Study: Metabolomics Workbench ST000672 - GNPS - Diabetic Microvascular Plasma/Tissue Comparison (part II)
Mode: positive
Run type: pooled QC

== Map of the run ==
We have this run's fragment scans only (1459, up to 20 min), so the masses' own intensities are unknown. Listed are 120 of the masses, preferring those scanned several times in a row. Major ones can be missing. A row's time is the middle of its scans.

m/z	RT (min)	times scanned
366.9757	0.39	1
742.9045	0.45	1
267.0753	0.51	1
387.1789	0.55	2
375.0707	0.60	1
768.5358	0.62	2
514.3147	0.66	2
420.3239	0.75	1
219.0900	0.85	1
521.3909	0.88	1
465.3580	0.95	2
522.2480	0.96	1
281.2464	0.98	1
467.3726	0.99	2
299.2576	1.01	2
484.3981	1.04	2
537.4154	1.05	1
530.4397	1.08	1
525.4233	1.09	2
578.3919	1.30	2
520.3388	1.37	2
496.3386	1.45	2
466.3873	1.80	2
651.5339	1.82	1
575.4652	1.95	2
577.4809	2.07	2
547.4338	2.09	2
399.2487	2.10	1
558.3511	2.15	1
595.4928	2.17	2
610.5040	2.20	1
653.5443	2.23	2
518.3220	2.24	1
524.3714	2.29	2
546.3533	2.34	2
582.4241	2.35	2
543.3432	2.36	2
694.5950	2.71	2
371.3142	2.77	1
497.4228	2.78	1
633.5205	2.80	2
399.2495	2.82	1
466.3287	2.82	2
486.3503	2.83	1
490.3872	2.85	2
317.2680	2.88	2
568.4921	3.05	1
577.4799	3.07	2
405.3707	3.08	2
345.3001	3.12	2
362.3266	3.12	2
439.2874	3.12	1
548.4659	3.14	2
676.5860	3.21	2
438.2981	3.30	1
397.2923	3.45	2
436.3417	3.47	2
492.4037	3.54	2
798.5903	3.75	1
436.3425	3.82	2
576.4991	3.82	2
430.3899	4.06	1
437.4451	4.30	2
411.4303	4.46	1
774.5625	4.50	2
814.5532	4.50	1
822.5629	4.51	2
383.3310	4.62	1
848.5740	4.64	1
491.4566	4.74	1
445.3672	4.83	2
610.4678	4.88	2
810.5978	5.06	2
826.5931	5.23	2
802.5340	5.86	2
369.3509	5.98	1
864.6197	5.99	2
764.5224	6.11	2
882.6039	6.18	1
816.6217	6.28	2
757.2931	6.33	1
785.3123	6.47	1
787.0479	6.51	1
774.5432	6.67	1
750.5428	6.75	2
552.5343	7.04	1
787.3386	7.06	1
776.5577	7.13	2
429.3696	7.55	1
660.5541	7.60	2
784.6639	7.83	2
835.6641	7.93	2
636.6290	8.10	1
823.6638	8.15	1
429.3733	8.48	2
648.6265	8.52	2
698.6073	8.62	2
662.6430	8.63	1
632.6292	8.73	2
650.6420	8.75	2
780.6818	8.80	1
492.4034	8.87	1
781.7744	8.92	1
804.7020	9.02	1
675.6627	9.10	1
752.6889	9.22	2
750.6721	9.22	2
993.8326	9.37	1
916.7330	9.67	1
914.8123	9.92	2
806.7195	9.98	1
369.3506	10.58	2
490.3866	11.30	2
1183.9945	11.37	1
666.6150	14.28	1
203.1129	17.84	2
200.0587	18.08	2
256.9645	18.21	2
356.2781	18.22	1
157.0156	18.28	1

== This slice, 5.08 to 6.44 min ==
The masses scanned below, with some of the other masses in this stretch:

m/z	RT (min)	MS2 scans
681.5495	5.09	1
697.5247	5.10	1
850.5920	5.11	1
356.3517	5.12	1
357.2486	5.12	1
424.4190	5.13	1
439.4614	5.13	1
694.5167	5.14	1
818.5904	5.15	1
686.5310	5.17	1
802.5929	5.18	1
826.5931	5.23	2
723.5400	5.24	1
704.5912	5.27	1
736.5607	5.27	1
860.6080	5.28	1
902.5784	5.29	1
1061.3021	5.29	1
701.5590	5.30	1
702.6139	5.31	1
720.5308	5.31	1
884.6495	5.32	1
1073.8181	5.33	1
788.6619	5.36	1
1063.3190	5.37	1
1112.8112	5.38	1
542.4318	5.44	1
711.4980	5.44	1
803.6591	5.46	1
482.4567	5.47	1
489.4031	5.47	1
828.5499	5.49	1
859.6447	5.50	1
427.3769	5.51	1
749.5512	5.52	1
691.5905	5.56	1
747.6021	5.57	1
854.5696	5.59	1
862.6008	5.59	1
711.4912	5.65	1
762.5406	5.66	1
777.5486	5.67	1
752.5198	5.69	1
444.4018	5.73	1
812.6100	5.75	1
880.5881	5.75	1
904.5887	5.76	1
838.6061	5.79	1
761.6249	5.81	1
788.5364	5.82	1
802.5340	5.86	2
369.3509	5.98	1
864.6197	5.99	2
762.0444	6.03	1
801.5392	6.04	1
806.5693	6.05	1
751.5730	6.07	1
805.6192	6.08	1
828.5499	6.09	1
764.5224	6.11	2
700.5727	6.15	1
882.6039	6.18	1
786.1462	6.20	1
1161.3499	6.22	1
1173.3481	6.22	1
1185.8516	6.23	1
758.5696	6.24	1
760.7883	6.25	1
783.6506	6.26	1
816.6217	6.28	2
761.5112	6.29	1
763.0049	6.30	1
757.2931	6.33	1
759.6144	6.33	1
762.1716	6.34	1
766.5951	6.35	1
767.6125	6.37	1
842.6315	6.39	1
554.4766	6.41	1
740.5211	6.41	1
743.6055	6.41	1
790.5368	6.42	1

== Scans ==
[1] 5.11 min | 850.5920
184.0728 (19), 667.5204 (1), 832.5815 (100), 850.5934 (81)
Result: Probably PC 40:6;O, C48H84NO9P, as [M+H]+. (p = 0.86).
Peaks: 184.0728 C5H15NO4P+ | 832.5815 C48H83NO8P+ | 850.5934 C48H85NO9P+ precursor

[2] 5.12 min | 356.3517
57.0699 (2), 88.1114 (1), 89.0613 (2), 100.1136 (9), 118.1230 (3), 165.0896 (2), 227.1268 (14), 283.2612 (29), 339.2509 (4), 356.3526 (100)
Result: By mass alone: 118.1230 C6H16NO+, 57.0699 C4H9+.

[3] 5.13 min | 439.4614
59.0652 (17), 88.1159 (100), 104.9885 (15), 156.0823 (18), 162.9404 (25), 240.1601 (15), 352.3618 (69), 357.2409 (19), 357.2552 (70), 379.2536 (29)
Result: Ion formula C28H59N2O+; adduct and structure open. A better scan would help confirm this.

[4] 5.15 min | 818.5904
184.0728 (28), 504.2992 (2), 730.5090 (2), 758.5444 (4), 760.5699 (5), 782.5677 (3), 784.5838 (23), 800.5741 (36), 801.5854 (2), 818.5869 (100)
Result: Tentative composition C44H85NO10P+.

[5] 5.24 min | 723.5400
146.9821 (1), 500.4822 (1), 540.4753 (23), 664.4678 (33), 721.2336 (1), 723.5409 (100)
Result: A weak lead: SM 34:2;O2, C39H77N2O6P, [M+Na]+. (p = 0.55).
Peaks: 664.4678 C36H68NNaO6P+ | 723.5409 C39H77N2NaO6P+ precursor

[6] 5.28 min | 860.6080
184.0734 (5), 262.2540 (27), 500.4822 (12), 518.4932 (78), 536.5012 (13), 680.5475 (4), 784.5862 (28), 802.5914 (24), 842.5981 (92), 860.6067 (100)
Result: A weak lead: Hex2Cer 34:2;O2, C46H85NO13, [M+H]+. (p = 0.81).
Peaks: 262.2540 C18H32N+ | 500.4822 C34H62NO+ | 518.4932 C34H64NO2+ | 536.5012 C34H66NO3+ | 680.5475 C40H74NO7+ | 842.5981 C46H84NO12+ | 860.6067 C46H86NO13+ precursor

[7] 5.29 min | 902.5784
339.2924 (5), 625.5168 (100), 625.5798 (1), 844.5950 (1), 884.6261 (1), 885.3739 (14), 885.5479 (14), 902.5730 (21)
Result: Ion C47H85NO13P+, likely [M+NH4]+ of C47H81O13P; structure open. (p = 0.99).
Peaks: 885.5479 C47H82O13P+ | 902.5730 C47H85NO13P+ precursor

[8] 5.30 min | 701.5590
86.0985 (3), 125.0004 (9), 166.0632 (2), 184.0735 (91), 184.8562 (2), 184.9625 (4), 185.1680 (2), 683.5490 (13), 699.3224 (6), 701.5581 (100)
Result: Appears at about the same time as scan 5, and together they fit one molecule, C39H77N2O6P, as [M+Na]+ there and [M+H]+ here. [M+H]+ of SM 34:2;O2, C39H77N2O6P (rule-based lipid annotation).
Peaks: 125.0004 C2H6O4P+ | 184.0735 C5H15NO4P+ | 683.5490 C39H76N2O5P+ | 701.5581 C39H78N2O6P+ precursor

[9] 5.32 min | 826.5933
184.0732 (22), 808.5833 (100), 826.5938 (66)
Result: Ion C46H85NO9P+, likely [M+H]+ of C46H84NO9P; structure open. (p = 0.84).
Peaks: 184.0732 C5H15NO4P+ | 808.5833 C46H83NO8P+ | 826.5938 C46H85NO9P+ precursor

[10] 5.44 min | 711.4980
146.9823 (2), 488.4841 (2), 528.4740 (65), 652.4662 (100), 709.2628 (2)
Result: Formula candidates: C37H73N2NaO7P+, score 0.09.

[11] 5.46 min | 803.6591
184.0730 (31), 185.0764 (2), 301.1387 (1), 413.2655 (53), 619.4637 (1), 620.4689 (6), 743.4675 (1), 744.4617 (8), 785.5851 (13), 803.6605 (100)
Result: Tentative composition C45H92N2O7P+.

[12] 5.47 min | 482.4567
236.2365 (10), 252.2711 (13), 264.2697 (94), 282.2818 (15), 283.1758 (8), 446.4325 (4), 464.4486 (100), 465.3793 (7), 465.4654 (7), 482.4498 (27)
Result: [M+H]+ of Cer 18:1;O2/12:0, C30H59NO3 (rule-based lipid annotation). Double-bond positions are not determined.
Peaks: 236.2365 C16H30N+ | 264.2697 C18H34N+ | 464.4486 C30H58NO2+

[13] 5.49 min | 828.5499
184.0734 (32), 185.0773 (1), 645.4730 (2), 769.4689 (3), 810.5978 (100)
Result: Tentative composition C48H79NO8P+.

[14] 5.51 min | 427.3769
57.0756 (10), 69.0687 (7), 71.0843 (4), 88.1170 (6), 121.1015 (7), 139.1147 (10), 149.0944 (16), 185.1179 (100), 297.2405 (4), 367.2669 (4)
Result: Ion C26H51O4+, likely [M+H]+ of C26H50O4; structure open. A better scan would help confirm this. (p = 0.93).
Peaks: 121.1015 C9H13+ | 185.1179 C10H17O3+

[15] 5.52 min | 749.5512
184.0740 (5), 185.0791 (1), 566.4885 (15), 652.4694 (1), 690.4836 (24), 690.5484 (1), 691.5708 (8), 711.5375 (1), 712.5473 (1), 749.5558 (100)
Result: Ion C41H79N2NaO6P+, likely [M+Na]+ of C41H79N2O6P; structure open. (p = 0.98). Likely class: Sphingolipids.
Peaks: 690.4836 C38H70NNaO6P+ | 749.5558 C41H79N2NaO6P+ precursor

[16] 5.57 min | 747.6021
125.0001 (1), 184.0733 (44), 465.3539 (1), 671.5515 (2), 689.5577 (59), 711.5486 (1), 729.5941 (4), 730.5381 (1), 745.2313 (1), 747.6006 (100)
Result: Formula candidates: C41H84N2O7P+, score 0.30.

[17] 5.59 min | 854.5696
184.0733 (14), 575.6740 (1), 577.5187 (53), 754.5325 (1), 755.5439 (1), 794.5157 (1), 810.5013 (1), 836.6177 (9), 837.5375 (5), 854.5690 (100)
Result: Precursor ion composition C43H85NO13P+; no structure assigned.
Peaks: 184.0733 C5H15NO4P+ | 577.5187 C37H69O4+ | 854.5690 C43H85NO13P+ precursor

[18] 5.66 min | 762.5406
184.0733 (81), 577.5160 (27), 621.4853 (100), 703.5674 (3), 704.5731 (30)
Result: Lipid: PC O-36:7 (C44H76NO7P, [M+H]+).
Peaks: 184.0733 C5H15NO4P+

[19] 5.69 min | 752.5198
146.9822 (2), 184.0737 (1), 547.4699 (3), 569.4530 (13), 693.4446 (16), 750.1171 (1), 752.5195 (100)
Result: Ion C40H76NNaO8P+, likely [M+Na]+ of C40H76NO8P; structure open. (p = 0.98). Likely class: Glycerophospholipids.
Peaks: 146.9822 C2H5NaO4P+ | 693.4446 C37H67NaO8P+ | 752.5195 C40H76NNaO8P+ precursor

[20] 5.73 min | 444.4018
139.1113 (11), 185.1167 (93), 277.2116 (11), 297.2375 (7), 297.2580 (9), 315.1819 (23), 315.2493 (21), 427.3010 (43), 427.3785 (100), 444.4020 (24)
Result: Ion C26H54NO4+, likely [M+NH4]+ of C26H50O4; structure open. (p = 0.93). Likely class: Fatty Acyls. A better scan would help confirm this.
Peaks: 139.1113 C9H15O+ | 185.1167 C10H17O3+ | 427.3785 C26H51O4+ | 444.4020 C26H54NO4+ precursor

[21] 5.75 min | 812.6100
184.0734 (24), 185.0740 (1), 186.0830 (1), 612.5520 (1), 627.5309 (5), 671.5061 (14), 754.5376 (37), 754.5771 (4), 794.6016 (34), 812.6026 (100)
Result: Lipid: PC 38:3 (C46H86NO8P, [M+H]+). Only the total of carbons and double bonds is known.
Peaks: 184.0734 C5H15NO4P+ | 671.5061 C38H72O7P+ | 754.5376 C42H77NO8P+ | 754.5771 C43H81NO7P+

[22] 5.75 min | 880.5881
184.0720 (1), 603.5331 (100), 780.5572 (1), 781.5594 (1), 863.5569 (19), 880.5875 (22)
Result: [M+NH4]+ of PI 36:2, C45H83O13P (rule-based lipid annotation).
Peaks: 603.5331 C39H71O4+ | 880.5875 C45H87NO13P+ precursor

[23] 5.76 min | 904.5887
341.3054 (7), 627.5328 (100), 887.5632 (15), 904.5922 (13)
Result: Ion C47H87NO13P+, likely [M+NH4]+ of C47H83O13P; structure open. (p = 0.99). Likely class: Glycerophospholipids.
Peaks: 341.3054 C21H41O3+ | 627.5328 C41H71O4+ | 887.5632 C47H84O13P+ | 904.5922 C47H87NO13P+ precursor

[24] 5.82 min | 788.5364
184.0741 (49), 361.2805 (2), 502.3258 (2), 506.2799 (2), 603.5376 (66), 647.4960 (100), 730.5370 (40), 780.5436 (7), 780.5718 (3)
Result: Lipid: PS 36:2 (C42H78NO10P, [M+H]+). Sum composition; the individual chains are not resolved.
Peaks: 603.5376 C39H71O4+ | 730.5370 C40H77NO8P+

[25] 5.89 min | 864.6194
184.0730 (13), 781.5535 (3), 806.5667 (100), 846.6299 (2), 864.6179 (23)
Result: A weak lead: Hex2Cer 34:1;O2, C46H87NO13, [M+H]+. The selected precursor is its M+2 isotope peak. (p = 0.65)

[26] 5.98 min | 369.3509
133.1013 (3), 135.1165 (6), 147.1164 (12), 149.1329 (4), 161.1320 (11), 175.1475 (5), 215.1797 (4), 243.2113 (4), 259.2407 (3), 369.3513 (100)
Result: Ion formula C27H45+; adduct and structure open. (p = 1.00). Likely class: Steroids and steroid derivatives.
Peaks: 133.1013 C10H13+ | 135.1165 C10H15+ | 147.1164 C11H15+ | 149.1329 C11H17+ | 161.1320 C12H17+ | 175.1475 C13H19+ | 215.1797 C16H23+ | 243.2113 C18H27+ | 369.3513 C27H45+ precursor

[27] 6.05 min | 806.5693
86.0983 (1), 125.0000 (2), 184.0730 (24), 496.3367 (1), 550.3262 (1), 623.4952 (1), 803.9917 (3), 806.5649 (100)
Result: Level 3: PC 38:6 | C46H80NO8P | [M+H]+.
Peaks: 125.0000 C2H6O4P+ | 184.0730 C5H15NO4P+ | 806.5649 C46H81NO8P+ precursor

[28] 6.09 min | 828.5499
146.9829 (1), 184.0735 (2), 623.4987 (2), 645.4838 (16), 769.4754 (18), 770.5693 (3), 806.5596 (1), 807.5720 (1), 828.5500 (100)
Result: Appears at about the same time as scan 27, and together they fit one molecule, C46H80NO8P, as [M+H]+ there and [M+Na]+ here. The ion is then C46H80NNaO8P+.
Peaks: 769.4754 C43H71NaO8P+ | 828.5500 C46H80NNaO8P+ precursor

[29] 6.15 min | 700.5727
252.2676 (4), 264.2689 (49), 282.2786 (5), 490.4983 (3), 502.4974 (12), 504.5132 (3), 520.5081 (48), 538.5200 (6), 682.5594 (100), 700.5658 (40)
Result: The fragments point to hexosylceramide: HexCer 18:1;O2/16:0, C40H77NO8, [M+H]+.
Peaks: 264.2689 C18H34N+ | 282.2786 C18H36NO+ | 502.4974 C34H64NO+ | 520.5081 C34H66NO2+ | 538.5200 C34H68NO3+ | 682.5594 C40H76NO7+ | 700.5658 C40H78NO8+ precursor

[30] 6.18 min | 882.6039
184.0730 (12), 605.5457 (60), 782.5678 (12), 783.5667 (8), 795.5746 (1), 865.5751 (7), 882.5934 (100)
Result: phosphatidylinositol; PI 36:1; C45H85O13P; [M+NH4]+. Sum composition; the individual chains are not resolved.

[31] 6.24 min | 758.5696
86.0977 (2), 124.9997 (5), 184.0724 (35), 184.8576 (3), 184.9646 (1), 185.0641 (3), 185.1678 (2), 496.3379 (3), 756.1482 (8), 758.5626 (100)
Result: Lipid: PC 34:2 (C42H80NO8P, [M+H]+).
Peaks: 124.9997 C2H6O4P+ | 496.3379 C24H51NO7P+ | 758.5626 C42H81NO8P+ precursor

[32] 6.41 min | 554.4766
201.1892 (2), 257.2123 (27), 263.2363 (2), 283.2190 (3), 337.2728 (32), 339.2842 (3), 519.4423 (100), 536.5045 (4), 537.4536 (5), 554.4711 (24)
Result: Lipid: DG 12:0_18:2 (C33H60O5, [M+NH4]+). Double-bond positions are not determined.
Peaks: 257.2123 C15H29O3+ | 337.2728 C21H37O3+ | 519.4423 C33H59O4+ | 537.4536 C33H61O5+

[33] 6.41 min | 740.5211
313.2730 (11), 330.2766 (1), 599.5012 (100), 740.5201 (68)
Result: Ion formula C41H75NO8P+; adduct and structure open. (p = 1.00).
Peaks: 313.2730 C19H37O3+ | 599.5012 C39H67O4+ | 740.5201 C41H75NO8P+ precursor

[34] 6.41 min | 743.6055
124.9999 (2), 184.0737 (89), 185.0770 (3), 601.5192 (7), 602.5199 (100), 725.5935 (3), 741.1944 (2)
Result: Lipid: SM 37:2;O2 (C42H83N2O6P, [M+H]+).
Peaks: 184.0737 C5H15NO4P+

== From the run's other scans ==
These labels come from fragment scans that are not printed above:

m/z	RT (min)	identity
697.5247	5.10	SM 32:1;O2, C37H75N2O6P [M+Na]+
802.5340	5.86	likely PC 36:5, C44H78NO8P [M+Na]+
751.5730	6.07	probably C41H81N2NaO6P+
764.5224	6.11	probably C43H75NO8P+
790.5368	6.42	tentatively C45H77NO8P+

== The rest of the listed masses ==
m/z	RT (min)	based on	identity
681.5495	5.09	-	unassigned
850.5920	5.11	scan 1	likely PC 40:6;O, C48H84NO9P [M+H]+
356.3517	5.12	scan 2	unassigned
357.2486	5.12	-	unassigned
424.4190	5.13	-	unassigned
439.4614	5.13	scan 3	probably C28H59N2O+
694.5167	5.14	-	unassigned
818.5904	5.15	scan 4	tentatively C44H85NO10P+
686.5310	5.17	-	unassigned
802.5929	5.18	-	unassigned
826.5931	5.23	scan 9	probably C46H84NO9P [M+H]+
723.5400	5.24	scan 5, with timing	probably [M+Na]+ of the molecule that gives 701.5590 (SM 34:2;O2)
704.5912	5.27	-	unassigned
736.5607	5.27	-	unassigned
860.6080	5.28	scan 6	tentatively Hex2Cer 34:2;O2, C46H85NO13 [M+H]+
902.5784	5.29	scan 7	probably C47H81O13P [M+NH4]+
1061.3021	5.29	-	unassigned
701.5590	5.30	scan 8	SM 34:2;O2, C39H77N2O6P [M+H]+
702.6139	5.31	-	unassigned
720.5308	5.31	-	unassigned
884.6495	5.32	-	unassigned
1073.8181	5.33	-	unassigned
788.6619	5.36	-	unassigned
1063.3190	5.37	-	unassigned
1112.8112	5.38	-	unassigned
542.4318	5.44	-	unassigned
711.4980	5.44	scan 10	unassigned
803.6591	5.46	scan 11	tentatively C45H92N2O7P+
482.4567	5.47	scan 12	Cer 18:1;O2/12:0, C30H59NO3 [M+H]+
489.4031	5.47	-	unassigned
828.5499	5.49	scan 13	tentatively C48H79NO8P+
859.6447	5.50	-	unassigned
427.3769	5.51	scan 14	probably C26H50O4 [M+H]+
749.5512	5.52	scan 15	probably C41H79N2O6P [M+Na]+
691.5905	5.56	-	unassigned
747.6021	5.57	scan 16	unassigned
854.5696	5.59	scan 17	C43H85NO13P+
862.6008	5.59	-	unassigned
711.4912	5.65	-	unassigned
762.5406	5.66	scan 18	PC O-36:7, C44H76NO7P [M+H]+
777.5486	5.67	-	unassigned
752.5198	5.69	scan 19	probably C40H76NO8P [M+Na]+
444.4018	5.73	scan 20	probably C26H50O4 [M+NH4]+
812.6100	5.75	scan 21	PC 38:3, C46H86NO8P [M+H]+
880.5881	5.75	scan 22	PI 36:2, C45H83O13P [M+NH4]+
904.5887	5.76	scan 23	probably C47H83O13P [M+NH4]+
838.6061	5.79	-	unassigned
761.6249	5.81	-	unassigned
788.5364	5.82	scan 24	PS 36:2, C42H78NO10P [M+H]+
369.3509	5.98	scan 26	C27H45+
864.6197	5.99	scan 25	perhaps an isotope peak of C46H88NO13+
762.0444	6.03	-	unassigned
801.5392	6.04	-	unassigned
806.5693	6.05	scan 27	PC 38:6, C46H80NO8P [M+H]+
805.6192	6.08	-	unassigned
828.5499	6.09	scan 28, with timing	probably [M+Na]+ of the molecule that gives 806.5693 (PC 38:6)
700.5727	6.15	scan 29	HexCer 18:1;O2/16:0, C40H77NO8 [M+H]+
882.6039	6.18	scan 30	PI 36:1, C45H85O13P [M+NH4]+
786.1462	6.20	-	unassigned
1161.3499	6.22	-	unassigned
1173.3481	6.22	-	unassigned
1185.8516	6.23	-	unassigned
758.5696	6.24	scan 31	PC 34:2, C42H80NO8P [M+H]+
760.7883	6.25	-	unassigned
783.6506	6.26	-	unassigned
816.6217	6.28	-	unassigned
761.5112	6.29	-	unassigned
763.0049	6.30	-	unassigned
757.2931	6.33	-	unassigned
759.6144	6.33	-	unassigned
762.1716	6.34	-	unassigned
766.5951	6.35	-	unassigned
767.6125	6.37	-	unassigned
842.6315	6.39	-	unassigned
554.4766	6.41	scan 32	DG 12:0_18:2, C33H60O5 [M+NH4]+
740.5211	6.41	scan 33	C41H75NO8P+
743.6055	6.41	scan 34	SM 37:2;O2, C42H83N2O6P [M+H]+

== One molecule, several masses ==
- At 5.30 min, 2 masses probably come from one molecule, SM 34:2;O2 (C39H77N2O6P): 701.5590 [M+H]+ and 723.5400 [M+Na]+.
- At 6.05 min, 2 masses probably come from one molecule, PC 38:6 (C46H80NO8P): 806.5693 [M+H]+ and 828.5499 [M+Na]+.